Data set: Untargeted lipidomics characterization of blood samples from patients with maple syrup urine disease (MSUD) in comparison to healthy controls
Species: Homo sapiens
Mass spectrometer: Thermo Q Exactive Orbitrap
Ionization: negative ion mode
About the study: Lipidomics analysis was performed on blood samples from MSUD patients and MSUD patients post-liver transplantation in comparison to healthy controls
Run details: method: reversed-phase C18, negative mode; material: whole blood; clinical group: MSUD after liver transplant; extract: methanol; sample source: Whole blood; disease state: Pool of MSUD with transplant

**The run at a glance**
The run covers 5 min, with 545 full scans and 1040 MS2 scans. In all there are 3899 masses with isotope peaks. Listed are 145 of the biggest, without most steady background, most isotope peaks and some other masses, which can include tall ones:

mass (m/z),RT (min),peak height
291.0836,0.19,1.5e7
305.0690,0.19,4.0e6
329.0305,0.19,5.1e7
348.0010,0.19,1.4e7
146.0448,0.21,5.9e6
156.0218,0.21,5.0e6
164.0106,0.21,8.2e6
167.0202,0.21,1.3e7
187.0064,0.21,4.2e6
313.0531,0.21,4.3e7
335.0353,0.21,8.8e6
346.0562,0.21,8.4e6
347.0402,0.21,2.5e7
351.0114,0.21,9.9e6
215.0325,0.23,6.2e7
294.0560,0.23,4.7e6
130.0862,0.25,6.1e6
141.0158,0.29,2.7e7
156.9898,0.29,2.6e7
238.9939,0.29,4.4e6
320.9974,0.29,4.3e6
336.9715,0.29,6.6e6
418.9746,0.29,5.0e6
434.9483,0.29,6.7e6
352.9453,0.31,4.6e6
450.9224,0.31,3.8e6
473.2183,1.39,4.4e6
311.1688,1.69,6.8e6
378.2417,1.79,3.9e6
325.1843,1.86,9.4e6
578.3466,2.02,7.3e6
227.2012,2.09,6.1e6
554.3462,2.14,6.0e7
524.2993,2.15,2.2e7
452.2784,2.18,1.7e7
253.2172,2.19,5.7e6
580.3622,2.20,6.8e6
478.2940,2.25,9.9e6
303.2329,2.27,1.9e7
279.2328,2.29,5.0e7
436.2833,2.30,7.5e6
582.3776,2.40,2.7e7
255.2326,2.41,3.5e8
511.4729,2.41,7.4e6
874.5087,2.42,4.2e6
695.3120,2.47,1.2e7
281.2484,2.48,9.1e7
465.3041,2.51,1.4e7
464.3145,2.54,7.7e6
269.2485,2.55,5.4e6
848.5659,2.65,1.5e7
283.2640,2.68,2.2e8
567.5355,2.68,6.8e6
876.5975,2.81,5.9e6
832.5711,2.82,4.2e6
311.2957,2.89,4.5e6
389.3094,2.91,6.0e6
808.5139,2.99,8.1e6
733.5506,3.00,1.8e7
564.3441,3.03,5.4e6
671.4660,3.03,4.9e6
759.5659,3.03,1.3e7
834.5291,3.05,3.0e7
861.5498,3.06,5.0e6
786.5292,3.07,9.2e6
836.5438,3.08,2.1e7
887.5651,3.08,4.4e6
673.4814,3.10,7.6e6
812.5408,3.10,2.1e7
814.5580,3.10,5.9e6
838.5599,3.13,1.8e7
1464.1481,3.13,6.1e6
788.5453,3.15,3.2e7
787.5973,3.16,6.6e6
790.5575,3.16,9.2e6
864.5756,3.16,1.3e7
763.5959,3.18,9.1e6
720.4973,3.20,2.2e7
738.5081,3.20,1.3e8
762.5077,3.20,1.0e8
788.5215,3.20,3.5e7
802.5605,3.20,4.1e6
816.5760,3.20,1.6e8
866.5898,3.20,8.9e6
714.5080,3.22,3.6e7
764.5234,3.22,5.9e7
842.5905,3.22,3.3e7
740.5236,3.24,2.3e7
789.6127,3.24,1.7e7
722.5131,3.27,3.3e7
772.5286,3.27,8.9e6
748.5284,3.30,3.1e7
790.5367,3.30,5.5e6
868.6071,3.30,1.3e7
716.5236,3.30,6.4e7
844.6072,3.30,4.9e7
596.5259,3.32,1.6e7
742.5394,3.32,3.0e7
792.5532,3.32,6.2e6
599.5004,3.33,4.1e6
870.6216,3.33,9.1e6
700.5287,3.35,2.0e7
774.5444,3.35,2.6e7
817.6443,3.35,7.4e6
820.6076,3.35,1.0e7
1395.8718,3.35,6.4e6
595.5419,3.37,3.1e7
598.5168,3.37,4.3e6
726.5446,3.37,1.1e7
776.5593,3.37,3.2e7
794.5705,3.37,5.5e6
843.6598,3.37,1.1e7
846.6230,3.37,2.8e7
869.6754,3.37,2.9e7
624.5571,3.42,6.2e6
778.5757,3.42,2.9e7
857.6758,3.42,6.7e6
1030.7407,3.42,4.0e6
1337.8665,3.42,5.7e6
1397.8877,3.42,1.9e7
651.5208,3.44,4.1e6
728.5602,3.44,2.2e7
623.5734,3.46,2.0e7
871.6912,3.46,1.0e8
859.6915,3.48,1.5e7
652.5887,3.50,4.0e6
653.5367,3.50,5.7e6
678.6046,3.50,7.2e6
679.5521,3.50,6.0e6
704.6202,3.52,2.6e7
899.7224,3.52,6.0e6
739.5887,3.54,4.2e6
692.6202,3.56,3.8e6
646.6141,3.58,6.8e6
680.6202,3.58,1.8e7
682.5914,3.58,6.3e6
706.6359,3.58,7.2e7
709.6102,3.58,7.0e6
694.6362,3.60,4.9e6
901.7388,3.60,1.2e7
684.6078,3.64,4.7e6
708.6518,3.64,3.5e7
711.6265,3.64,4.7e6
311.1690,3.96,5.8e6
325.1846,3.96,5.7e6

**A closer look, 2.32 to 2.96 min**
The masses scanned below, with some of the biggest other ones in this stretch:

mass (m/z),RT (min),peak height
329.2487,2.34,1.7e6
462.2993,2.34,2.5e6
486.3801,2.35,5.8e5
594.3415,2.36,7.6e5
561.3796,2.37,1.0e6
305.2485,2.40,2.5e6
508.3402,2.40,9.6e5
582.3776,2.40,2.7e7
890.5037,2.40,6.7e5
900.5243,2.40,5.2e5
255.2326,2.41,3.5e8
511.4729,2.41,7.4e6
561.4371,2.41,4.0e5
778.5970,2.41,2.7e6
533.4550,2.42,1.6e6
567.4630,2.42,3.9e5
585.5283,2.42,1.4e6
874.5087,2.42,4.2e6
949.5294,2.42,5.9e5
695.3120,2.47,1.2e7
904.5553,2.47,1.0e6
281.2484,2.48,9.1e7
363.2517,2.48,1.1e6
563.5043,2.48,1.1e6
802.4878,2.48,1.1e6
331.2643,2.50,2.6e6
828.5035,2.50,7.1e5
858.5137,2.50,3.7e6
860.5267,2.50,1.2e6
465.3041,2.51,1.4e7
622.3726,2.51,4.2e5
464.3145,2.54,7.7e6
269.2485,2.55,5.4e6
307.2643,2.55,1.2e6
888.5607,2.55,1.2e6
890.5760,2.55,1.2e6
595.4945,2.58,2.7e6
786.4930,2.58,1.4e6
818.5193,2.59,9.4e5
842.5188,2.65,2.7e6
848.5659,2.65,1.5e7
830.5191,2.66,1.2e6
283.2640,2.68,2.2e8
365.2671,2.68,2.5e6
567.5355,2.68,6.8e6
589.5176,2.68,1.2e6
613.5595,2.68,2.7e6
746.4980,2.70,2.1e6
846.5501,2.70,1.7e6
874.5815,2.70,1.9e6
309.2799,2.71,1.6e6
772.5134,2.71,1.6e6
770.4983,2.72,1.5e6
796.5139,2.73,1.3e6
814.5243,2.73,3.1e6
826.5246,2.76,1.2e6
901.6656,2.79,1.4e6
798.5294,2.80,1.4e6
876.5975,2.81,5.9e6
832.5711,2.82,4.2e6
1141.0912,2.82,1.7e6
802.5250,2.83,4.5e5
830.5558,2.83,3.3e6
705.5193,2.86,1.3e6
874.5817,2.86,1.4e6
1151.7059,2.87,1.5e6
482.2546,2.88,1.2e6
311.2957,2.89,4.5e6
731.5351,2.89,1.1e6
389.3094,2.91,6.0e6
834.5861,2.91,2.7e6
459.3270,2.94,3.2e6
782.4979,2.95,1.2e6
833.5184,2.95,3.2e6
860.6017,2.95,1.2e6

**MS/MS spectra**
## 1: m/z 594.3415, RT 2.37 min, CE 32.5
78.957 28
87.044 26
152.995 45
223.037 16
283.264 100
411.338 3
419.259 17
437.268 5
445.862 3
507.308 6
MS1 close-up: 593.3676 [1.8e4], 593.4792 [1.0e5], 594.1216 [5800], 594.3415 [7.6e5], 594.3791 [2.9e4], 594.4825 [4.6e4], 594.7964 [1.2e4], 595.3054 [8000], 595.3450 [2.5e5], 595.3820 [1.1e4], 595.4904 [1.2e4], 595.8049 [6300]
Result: Tentatively the lipid PS 22:0 (C28H54NO10P, [M-H]-).
Peaks: 152.995 C3H6O5P-; 223.037 C7H12O6P-; 283.264 C18H35O2-; 507.308 C25H48O8P-

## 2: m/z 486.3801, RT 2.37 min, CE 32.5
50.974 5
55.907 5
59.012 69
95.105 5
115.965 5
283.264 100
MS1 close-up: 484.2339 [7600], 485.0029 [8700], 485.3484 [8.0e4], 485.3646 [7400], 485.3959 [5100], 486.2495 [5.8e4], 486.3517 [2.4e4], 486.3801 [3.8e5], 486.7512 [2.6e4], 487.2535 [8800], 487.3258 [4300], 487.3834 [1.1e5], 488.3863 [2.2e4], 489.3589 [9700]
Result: Tentative composition C27H52NO6-.
Peaks: 283.264 C18H35O2-

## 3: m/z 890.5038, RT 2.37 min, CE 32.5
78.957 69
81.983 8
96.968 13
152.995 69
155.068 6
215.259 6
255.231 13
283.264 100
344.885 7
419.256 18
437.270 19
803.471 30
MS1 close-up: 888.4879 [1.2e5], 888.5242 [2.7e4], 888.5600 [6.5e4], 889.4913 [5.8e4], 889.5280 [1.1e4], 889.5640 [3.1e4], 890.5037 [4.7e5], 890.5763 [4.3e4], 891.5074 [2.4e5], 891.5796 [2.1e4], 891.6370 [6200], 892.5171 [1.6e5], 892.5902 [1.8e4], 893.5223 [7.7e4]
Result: Tentative composition C44H77NO15P-. Another ion of the same compound would help confirm this.
Peaks: 152.995 C3H6O5P-; 283.264 C18H35O2-; 419.256 C21H40O6P-; 437.270 C28H37O4-; 803.471 C41H72O13P-

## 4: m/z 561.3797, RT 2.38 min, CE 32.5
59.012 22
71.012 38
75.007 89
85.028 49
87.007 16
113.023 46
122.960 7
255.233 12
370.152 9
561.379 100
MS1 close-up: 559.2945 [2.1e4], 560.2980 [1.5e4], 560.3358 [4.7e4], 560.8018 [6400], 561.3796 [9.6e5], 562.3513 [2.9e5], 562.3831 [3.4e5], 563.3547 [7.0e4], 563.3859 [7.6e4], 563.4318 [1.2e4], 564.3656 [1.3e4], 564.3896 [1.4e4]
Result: C33H53O7-; most likely C33H54O7 as [M-H]-. No structure assigned. Much of the strong signal is not assigned to this ion.

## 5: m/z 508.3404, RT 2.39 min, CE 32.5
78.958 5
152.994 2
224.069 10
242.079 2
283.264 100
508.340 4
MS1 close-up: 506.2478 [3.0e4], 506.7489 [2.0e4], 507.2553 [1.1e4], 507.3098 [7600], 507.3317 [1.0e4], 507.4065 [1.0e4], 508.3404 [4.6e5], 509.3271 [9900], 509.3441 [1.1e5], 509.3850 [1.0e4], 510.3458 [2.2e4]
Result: C25H51NO7P-; most likely C25H52NO7P as [M-H]-. No structure assigned.
Peaks: 224.069 C7H15NO5P-; 283.264 C18H35O2-; 508.340 precursor
Structure candidates for C25H52NO7P [M-H]-, most likely first: CCCCCCCCCCCCCCCCCC(=O)OCC(O)COP(=O)(O)OCCN(C)C (0.47); not listed (0.53)

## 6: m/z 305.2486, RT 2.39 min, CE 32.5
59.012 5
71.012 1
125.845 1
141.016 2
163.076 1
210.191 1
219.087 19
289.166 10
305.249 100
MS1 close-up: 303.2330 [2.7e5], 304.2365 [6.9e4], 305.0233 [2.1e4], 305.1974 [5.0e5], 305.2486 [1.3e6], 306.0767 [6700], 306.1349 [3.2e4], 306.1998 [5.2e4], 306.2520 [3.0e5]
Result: Tentative composition C20H33O2-.

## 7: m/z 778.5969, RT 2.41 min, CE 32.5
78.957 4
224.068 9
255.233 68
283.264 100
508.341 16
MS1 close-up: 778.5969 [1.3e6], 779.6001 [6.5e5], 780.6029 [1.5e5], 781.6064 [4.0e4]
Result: Tentatively the lipid PC O-33:0 (C41H84NO7P, [M+HCOO]-).
Peaks: 224.068 C7H15NO5P-; 255.233 C16H31O2-; 283.264 C18H35O2-; 508.341 C25H51NO7P-

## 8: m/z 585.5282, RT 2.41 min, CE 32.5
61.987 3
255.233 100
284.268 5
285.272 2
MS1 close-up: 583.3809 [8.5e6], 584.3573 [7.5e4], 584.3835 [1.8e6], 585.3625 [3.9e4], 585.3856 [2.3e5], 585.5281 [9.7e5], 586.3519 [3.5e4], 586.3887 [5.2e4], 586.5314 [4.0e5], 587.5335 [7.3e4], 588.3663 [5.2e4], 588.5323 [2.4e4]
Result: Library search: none. Ranked ion formulas (unconfirmed): C36H73O3S-, score 0.10.

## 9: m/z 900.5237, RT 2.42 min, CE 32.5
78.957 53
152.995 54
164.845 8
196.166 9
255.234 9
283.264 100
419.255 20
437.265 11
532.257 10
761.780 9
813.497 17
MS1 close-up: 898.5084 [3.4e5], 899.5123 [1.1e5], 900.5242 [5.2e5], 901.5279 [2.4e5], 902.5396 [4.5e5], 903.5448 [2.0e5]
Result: Tentative composition C46H79NO14P-.
Peaks: 152.995 C3H6O5P-; 255.234 C16H31O2-; 283.264 C18H35O2-; 419.255 C21H40O6P-

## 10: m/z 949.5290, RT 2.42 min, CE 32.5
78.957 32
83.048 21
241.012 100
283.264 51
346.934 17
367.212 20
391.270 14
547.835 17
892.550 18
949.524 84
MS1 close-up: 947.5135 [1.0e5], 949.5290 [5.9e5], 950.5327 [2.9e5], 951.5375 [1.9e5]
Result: [M-H]- of C47H83O17P; a weak lead is CCC=CCC(O)C=CC1OC(O)CC(O)C1CC=CCCCC(=O)OC(COC(=O)CCCCCCCCCCCCCCCCC)COP(=O)(O)OC1C(O)C(O)C(O)C(O)C1O or something close to it. A better scan would help confirm this.
Peaks: 241.012 C6H10O8P-; 283.264 C18H35O2-; 367.212 C20H31O6-; 391.270 C20H39O7-; 949.524 precursor

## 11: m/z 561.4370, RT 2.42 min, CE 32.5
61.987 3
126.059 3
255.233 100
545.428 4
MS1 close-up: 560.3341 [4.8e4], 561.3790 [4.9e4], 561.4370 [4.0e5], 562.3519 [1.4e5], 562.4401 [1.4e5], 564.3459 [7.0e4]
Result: Tentative composition C31H61O8-. A better scan would help confirm this.
Peaks: 255.233 C16H31O2-

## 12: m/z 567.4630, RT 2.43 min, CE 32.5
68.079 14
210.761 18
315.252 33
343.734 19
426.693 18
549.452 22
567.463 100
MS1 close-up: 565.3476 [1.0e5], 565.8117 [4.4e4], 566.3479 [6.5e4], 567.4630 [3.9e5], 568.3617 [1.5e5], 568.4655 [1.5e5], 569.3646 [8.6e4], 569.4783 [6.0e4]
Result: Tentative composition C34H63O6-.

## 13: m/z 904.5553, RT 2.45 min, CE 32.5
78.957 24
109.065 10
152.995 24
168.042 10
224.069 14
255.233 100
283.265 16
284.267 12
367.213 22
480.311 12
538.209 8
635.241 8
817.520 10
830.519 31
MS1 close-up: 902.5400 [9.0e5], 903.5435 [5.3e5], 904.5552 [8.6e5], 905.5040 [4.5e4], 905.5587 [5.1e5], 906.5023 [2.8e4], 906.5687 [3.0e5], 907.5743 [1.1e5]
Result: [M+CH3COO]- of C44H80NO12P; a weak lead is CCCCCCCCCCCCCCCC(=O)OCC(COP(=O)([O-])OCC[N+](C)(C)C)OC(=O)CCCC=CCC1C2CC(OO2)C1C=CC(CCCCC)OO or something close to it.
Peaks: 152.995 C3H6O5P-; 168.042 C4H11NO4P-; 224.069 C7H15NO5P-; 255.233 C16H31O2-; 283.265 C18H35O2-; 480.311 C30H42NO4-; 830.519 C43H77NO12P-
Structure candidates for C44H80NO12P [M+CH3COO]-, most likely first: CCCCCCCCCCCCCCCC(=O)OCC(COP(=O)([O-])OCC[N+](C)(C)C)OC(=O)CCCC=CCC1C2CC(OO2)C1C=CC(CCCCC)OO (0.33); CCC=CCC(O)C=CC1OC(O)CC(O)C1CC=CCCCC(=O)OC(COC(=O)CCCCCCCCCCCCCCC)COP(=O)([O-])OCC[N+](C)(C)C (0.18); not listed (0.49)

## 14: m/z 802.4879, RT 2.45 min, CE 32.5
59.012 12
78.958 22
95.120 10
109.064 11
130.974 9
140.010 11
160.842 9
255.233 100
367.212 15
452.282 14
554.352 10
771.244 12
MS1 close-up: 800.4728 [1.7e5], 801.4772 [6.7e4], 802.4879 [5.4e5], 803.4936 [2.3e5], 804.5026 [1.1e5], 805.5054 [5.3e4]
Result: Tentative composition C41H73NO12P-.
Peaks: 255.233 C16H31O2-; 367.212 C20H31O6-

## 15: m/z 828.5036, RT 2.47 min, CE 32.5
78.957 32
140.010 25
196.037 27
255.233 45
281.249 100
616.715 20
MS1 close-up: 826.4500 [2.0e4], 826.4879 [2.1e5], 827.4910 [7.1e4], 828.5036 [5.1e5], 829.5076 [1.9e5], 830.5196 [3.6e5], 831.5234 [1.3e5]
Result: Tentative composition C43H75NO12P-. A better scan would help confirm this.

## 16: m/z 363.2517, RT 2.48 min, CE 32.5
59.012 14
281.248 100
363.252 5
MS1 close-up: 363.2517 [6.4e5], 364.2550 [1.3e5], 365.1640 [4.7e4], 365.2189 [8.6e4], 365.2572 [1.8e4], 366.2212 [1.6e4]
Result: Tentative composition C20H36NaO4-. Another ion of the same compound would help confirm this.
Peaks: 281.248 C18H33O2-; 363.252 precursor

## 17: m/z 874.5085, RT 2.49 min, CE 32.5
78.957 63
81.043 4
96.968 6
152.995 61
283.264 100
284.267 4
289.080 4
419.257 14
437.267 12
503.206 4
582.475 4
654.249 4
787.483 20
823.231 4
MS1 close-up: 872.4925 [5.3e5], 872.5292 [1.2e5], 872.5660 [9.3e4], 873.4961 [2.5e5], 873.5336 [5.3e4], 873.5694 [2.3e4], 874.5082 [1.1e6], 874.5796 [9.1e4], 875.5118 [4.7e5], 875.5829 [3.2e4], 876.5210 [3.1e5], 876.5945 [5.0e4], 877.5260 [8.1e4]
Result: The ion is C44H77NO14P-.
Peaks: 152.995 C3H6O5P-; 283.264 C18H35O2-; 419.257 C21H40O6P-; 437.267 C21H42O7P-; 503.206 C23H36O10P-

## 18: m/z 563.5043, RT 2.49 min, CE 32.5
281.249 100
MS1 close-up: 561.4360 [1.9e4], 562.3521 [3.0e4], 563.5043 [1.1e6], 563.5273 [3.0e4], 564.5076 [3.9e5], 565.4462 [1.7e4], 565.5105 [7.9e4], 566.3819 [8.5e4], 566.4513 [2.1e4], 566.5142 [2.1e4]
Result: The ion is C36H67O4-.
Peaks: 281.249 C18H33O2-

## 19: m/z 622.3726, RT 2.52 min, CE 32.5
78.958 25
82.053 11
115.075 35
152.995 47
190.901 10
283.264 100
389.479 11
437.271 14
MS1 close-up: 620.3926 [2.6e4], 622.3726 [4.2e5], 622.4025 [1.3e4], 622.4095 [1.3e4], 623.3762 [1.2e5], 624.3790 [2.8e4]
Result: Tentatively the lipid PE 23:1 (C28H54NO8P, [M+CH3COO]-). Another ion of the same compound would help confirm this.
Peaks: 152.995 C3H6O5P-; 283.264 C18H35O2-

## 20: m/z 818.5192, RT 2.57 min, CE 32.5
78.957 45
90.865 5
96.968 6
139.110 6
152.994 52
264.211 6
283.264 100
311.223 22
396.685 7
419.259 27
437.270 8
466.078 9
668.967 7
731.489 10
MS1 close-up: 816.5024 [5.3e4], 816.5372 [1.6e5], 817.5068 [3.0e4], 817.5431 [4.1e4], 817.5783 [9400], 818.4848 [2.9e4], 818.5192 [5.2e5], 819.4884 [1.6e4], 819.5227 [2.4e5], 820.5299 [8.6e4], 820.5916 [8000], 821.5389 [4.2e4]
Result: The ion is C42H77NO12P-.
Peaks: 283.264 C18H35O2-; 311.223 C18H31O4-; 419.259 C28H35O3-; 437.270 C28H37O4-

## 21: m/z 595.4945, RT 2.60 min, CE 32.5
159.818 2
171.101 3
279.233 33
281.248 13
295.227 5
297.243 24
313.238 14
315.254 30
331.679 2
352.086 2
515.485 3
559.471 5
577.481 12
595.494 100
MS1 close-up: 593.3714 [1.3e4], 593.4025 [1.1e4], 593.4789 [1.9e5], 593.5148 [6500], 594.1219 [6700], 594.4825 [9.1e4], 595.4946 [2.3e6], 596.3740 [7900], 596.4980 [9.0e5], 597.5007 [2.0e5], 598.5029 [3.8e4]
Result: The ion is C36H67O6-.
Peaks: 279.233 C18H31O2-; 281.248 C18H33O2-; 295.227 C18H31O3-; 297.243 C18H33O3-; 313.238 C18H33O4-; 315.254 C18H35O4-; 559.471 C36H63O4-; 577.481 C36H65O5-; 595.494 precursor

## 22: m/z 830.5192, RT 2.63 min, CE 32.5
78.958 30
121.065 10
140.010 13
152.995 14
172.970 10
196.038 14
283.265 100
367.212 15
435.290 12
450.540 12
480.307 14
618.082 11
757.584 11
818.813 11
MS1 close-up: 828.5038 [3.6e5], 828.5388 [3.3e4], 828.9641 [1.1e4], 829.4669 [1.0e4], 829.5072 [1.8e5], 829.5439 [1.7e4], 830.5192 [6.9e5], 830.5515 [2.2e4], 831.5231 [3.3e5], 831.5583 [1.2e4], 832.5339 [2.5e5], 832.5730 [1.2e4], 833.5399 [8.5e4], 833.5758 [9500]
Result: The ion is C43H77NO12P-.
Peaks: 152.995 C3H6O5P-; 196.038 C5H11NO5P-; 283.265 C18H35O2-; 367.212 C20H31O6-; 435.290 C29H39O3-

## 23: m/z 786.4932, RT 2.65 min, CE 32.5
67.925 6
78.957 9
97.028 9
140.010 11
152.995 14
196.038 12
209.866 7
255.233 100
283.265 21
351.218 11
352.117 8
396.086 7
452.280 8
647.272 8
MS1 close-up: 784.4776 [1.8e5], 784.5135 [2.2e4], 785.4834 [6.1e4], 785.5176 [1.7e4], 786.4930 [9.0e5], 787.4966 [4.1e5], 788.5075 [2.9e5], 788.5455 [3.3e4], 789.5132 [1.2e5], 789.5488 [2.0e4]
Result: C41H73NO11P-; most likely C41H74NO11P as [M-H]-. No structure assigned.
Peaks: 152.995 C3H6O5P-; 196.038 C5H11NO5P-; 255.233 C16H31O2-; 283.265 C18H35O2-; 351.218 C20H31O5-; 352.117 C13H23NO8P-; 396.086 C17H19NO8P-

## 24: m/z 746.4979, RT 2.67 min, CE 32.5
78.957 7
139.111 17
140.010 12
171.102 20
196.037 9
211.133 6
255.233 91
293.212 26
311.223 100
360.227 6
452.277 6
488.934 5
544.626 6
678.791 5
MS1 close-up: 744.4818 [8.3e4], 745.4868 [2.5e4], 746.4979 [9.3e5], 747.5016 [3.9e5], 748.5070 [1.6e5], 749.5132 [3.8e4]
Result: C39H73NO10P-; most likely C39H74NO10P as [M-H]-. No structure assigned.
Peaks: 140.010 C6H4O4-•; 171.102 C9H15O3-; 196.037 C5H11NO5P-; 211.133 C12H19O3-; 255.233 C16H31O2-; 293.212 C18H29O3-; 311.223 C18H31O4-; 452.277 C21H43NO7P-

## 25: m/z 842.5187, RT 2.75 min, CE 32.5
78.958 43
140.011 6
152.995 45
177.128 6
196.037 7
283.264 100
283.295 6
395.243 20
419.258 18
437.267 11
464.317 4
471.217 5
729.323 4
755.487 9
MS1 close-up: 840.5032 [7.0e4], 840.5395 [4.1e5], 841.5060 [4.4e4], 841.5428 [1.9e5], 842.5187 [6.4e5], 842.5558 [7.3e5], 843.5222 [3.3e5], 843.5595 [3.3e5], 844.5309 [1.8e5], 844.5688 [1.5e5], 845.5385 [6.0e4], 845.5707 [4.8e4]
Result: The ion is C44H77NO12P-. Class: Glycerophospholipids.
Peaks: 140.011 C2H7NO4P-; 152.995 C3H6O5P-; 177.128 C12H17O-; 196.037 C5H11NO5P-; 283.264 C18H35O2-; 395.243 C22H35O6-; 419.258 C28H35O3-; 437.267 C21H42O7P-; 755.487 C41H72O10P-

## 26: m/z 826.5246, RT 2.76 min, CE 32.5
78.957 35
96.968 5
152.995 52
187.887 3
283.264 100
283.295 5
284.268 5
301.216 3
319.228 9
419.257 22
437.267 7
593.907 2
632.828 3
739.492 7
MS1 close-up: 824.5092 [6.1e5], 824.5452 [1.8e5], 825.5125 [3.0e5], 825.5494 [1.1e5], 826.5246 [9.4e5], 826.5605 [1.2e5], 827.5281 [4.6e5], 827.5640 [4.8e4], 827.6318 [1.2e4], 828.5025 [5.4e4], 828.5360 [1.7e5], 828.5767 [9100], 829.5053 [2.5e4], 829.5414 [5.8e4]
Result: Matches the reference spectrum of PS 38:4;O: C44H78NO11P, ion [M-H]-. Only the total of carbons and double bonds is known.
Peaks: 152.995 C3H6O5P-; 283.264 C18H35O2-; 319.228 C20H31O3-; 437.267 C21H42O7P-; 739.492 C41H72O9P-

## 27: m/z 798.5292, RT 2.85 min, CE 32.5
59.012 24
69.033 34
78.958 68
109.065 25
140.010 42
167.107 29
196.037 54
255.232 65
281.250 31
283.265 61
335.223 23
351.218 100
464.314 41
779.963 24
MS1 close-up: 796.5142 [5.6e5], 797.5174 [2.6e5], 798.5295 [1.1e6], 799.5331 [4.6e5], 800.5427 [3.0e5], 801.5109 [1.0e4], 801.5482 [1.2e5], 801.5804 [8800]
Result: Tentative composition C43H77NO10P-.
Peaks: 140.010 C6H4O4-•; 167.107 C10H15O2-; 196.037 C5H11NO5P-; 255.232 C16H31O2-; 283.265 C18H35O2-; 335.223 C20H31O4-; 351.218 C20H31O5-; 464.314 C23H47NO6P-

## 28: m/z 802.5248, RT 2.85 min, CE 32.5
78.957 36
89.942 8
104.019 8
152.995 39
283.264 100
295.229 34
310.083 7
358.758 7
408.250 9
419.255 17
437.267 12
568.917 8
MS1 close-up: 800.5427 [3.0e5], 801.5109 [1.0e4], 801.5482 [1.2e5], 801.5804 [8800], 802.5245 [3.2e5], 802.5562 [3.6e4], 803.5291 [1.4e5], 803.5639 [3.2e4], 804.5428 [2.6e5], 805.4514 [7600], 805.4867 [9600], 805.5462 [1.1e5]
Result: The ion is C42H77NO11P-.
Peaks: 152.995 C3H6O5P-; 283.264 C18H35O2-; 419.255 C21H40O6P-; 437.267 C21H42O7P-

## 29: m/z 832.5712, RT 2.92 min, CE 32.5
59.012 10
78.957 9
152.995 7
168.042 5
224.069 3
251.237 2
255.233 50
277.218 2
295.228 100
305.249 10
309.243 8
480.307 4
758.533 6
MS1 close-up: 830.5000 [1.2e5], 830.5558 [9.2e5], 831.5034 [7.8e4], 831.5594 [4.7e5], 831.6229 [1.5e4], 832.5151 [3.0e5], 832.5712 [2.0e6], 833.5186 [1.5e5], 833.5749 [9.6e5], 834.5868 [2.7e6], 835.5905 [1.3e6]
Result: Tentative composition C44H83NO11P-.
Peaks: 168.042 C4H11NO4P-; 255.233 C16H31O2-; 295.228 C18H31O3-; 305.249 C20H33O2-; 309.243 C19H33O3-; 758.533 C41H77NO9P-

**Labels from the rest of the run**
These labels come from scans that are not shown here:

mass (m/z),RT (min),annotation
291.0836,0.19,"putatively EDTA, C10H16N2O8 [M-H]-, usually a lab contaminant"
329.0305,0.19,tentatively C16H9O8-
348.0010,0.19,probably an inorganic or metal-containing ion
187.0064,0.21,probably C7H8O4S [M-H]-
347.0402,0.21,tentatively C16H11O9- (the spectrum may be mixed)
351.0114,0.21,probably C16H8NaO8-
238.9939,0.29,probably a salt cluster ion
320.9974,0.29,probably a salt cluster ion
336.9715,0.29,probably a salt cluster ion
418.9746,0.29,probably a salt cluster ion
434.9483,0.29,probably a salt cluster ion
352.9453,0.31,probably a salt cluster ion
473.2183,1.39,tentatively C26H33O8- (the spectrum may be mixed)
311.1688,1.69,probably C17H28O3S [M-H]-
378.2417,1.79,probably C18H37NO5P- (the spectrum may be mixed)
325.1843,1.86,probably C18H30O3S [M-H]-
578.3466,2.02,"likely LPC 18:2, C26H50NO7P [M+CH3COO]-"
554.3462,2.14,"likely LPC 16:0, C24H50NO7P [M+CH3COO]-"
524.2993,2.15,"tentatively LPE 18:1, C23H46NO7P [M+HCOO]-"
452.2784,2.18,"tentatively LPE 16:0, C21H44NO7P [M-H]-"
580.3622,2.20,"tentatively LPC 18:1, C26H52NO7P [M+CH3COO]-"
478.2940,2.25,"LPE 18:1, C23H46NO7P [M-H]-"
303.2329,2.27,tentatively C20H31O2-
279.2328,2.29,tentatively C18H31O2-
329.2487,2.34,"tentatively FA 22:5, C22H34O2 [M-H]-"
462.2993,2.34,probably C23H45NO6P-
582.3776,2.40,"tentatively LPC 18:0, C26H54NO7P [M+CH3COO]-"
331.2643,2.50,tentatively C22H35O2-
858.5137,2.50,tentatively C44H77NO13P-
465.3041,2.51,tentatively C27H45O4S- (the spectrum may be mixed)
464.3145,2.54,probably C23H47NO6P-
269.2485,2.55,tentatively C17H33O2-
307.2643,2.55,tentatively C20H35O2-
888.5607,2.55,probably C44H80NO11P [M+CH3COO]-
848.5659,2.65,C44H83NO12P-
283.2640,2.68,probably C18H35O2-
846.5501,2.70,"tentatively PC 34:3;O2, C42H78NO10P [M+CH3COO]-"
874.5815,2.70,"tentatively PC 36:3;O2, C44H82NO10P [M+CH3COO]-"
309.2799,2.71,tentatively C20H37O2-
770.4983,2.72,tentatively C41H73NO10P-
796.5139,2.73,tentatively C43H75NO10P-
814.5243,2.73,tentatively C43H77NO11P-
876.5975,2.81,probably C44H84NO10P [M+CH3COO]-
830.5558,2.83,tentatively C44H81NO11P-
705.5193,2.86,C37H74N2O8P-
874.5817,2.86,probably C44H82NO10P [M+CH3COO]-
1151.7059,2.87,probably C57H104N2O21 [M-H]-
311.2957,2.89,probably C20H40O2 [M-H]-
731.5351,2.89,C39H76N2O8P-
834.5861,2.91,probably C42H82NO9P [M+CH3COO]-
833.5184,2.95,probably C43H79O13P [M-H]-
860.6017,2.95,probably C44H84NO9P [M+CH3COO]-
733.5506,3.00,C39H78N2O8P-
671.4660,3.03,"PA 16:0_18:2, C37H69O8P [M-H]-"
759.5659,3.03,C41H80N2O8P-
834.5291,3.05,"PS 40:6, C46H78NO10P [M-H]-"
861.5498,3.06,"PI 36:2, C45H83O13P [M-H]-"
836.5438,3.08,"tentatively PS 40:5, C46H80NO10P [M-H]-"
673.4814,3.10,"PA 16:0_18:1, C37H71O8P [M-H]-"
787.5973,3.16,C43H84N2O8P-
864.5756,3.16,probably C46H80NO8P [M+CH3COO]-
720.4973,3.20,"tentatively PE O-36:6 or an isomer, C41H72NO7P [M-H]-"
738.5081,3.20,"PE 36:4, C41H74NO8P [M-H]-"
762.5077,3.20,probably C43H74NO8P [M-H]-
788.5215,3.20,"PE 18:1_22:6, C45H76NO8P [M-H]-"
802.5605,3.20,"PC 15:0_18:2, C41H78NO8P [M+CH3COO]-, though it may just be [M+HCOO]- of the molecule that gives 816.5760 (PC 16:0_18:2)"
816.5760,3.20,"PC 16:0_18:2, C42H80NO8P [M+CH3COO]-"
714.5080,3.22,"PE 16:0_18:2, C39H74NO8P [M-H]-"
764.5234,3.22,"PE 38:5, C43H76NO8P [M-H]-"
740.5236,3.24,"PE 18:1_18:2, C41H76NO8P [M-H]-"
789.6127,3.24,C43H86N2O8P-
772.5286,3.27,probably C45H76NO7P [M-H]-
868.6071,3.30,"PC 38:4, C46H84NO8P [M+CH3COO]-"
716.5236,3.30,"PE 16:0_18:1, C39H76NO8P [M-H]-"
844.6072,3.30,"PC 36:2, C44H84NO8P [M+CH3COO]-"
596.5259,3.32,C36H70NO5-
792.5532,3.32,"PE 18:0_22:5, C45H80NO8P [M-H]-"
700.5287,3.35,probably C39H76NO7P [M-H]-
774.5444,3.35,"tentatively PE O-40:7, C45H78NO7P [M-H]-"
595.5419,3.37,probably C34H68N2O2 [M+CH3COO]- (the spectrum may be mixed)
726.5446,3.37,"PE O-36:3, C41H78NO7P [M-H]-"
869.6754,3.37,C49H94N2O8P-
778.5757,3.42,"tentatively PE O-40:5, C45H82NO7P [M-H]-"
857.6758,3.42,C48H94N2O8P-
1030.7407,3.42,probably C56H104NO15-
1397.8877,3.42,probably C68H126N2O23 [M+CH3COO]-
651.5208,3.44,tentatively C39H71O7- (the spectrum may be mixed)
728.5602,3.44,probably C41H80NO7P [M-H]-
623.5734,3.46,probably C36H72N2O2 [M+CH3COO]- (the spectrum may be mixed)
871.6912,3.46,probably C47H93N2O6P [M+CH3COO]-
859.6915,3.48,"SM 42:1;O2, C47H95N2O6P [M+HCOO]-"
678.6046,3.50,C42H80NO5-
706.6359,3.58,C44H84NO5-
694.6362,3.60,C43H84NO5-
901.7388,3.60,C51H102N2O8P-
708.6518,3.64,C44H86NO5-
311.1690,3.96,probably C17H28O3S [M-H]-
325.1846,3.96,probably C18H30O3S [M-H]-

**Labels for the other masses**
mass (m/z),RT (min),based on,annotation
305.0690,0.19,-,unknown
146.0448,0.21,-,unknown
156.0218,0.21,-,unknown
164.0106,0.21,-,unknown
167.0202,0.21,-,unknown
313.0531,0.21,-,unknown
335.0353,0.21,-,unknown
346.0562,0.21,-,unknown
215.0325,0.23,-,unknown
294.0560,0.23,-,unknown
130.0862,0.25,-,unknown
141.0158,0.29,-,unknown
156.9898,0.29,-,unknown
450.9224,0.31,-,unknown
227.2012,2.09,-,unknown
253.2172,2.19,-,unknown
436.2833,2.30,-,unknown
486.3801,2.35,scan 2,tentatively C27H52NO6-
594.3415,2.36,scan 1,"tentatively PS 22:0, C28H54NO10P [M-H]-"
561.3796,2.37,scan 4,probably C33H54O7 [M-H]- (the spectrum may be mixed)
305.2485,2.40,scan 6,tentatively C20H33O2-
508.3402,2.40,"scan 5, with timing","C25H51NO7P-, probably an in-source fragment of the molecule that gives 778.5970 (tentatively PC O-33:0)"
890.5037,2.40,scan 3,tentatively C44H77NO15P-
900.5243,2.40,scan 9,tentatively C46H79NO14P-
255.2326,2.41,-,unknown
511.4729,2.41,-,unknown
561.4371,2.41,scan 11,tentatively C31H61O8-
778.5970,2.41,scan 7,"tentatively PC O-33:0, C41H84NO7P [M+HCOO]-"
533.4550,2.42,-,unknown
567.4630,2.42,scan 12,tentatively C34H63O6-
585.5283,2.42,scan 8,unknown
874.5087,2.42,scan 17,C44H77NO14P-
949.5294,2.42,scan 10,"tentatively CCC=CCC(O)C=CC1OC(O)CC(O)C1CC=CCCCC(=O)OC(COC(=O)CCCCCCCCCCCCCCCCC)COP(=O)(O)OC1C(O)C(O)C(O)C(O)C1O or an isomer, C47H83O17P [M-H]-"
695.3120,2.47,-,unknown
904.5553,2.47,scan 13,"tentatively CCCCCCCCCCCCCCCC(=O)OCC(COP(=O)([O-])OCC[N+](C)(C)C)OC(=O)CCCC=CCC1C2CC(OO2)C1C=CC(CCCCC)OO or an isomer, C44H80NO12P [M+CH3COO]-"
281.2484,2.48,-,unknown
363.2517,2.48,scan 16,tentatively C20H36NaO4-
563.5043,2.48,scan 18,C36H67O4-
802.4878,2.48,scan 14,tentatively C41H73NO12P-
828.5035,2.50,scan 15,tentatively C43H75NO12P-
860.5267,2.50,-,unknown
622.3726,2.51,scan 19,"tentatively PE 23:1, C28H54NO8P [M+CH3COO]-"
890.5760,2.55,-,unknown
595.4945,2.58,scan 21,C36H67O6-
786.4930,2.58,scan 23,probably C41H74NO11P [M-H]-
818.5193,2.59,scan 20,C42H77NO12P-
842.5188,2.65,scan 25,C44H77NO12P-
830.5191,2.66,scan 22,C43H77NO12P-
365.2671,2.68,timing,probably [M-H+CH3COONa]- of the molecule that gives 283.2640 (C18H36O2)
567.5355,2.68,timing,probably [2M-H]- of the molecule that gives 283.2640 (C18H36O2)
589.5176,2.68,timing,probably [2M+Na-2H]- of the molecule that gives 283.2640 (C18H36O2)
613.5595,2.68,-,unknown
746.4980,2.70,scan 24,probably C39H74NO10P [M-H]-
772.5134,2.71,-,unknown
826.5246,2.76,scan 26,"putatively PS 38:4;O, C44H78NO11P [M-H]-"
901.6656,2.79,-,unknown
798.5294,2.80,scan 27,tentatively C43H77NO10P-
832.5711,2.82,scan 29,tentatively C44H83NO11P-
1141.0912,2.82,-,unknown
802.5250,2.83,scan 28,C42H77NO11P-
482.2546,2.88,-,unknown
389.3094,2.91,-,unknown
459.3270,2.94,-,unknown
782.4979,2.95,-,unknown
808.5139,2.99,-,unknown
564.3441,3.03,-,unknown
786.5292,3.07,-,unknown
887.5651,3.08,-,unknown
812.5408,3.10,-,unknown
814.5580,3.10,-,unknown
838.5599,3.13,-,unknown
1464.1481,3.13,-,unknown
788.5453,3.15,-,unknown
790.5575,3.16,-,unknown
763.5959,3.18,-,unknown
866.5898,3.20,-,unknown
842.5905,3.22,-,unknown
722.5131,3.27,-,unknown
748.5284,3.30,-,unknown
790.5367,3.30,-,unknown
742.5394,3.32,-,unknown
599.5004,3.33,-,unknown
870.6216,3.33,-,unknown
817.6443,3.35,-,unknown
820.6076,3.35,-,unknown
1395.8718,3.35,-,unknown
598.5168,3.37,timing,probably [M+NO3]- of the molecule that gives 595.5419 (C34H68N2O2)
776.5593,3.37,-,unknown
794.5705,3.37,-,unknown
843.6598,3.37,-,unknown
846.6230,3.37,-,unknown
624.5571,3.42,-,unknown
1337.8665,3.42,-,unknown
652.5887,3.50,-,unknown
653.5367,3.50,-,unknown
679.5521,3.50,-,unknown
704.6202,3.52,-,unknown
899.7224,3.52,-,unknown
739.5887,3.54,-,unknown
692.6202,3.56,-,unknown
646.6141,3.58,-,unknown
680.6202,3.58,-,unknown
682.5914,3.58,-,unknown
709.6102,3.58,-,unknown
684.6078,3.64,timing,probably [M+Cl]- of the molecule that gives 708.6518 (C42H83NO3)
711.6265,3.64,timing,probably [M+NO3]- of the molecule that gives 708.6518 (C42H83NO3)

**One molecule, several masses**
- At 2.41 min, 2 masses probably come from one molecule, tentatively PC O-33:0 (C41H84NO7P): 778.5970 [M+HCOO]- and 508.3402 fragment.
- At 2.68 min, 4 masses probably come from one molecule, C18H36O2: 283.2640 [M-H]-, 365.2671 [M-H+CH3COONa]-, 567.5355 [2M-H]- and 589.5176 [2M+Na-2H]-.
- At 3.37 min, 2 masses probably come from one molecule, C34H68N2O2: 595.5419 [M+CH3COO]- and 598.5168 [M+NO3]-.
- At 3.64 min, 3 masses probably come from one molecule, C42H83NO3: 708.6518 [M+CH3COO]-, 684.6078 [M+Cl]- and 711.6265 [M+NO3]-.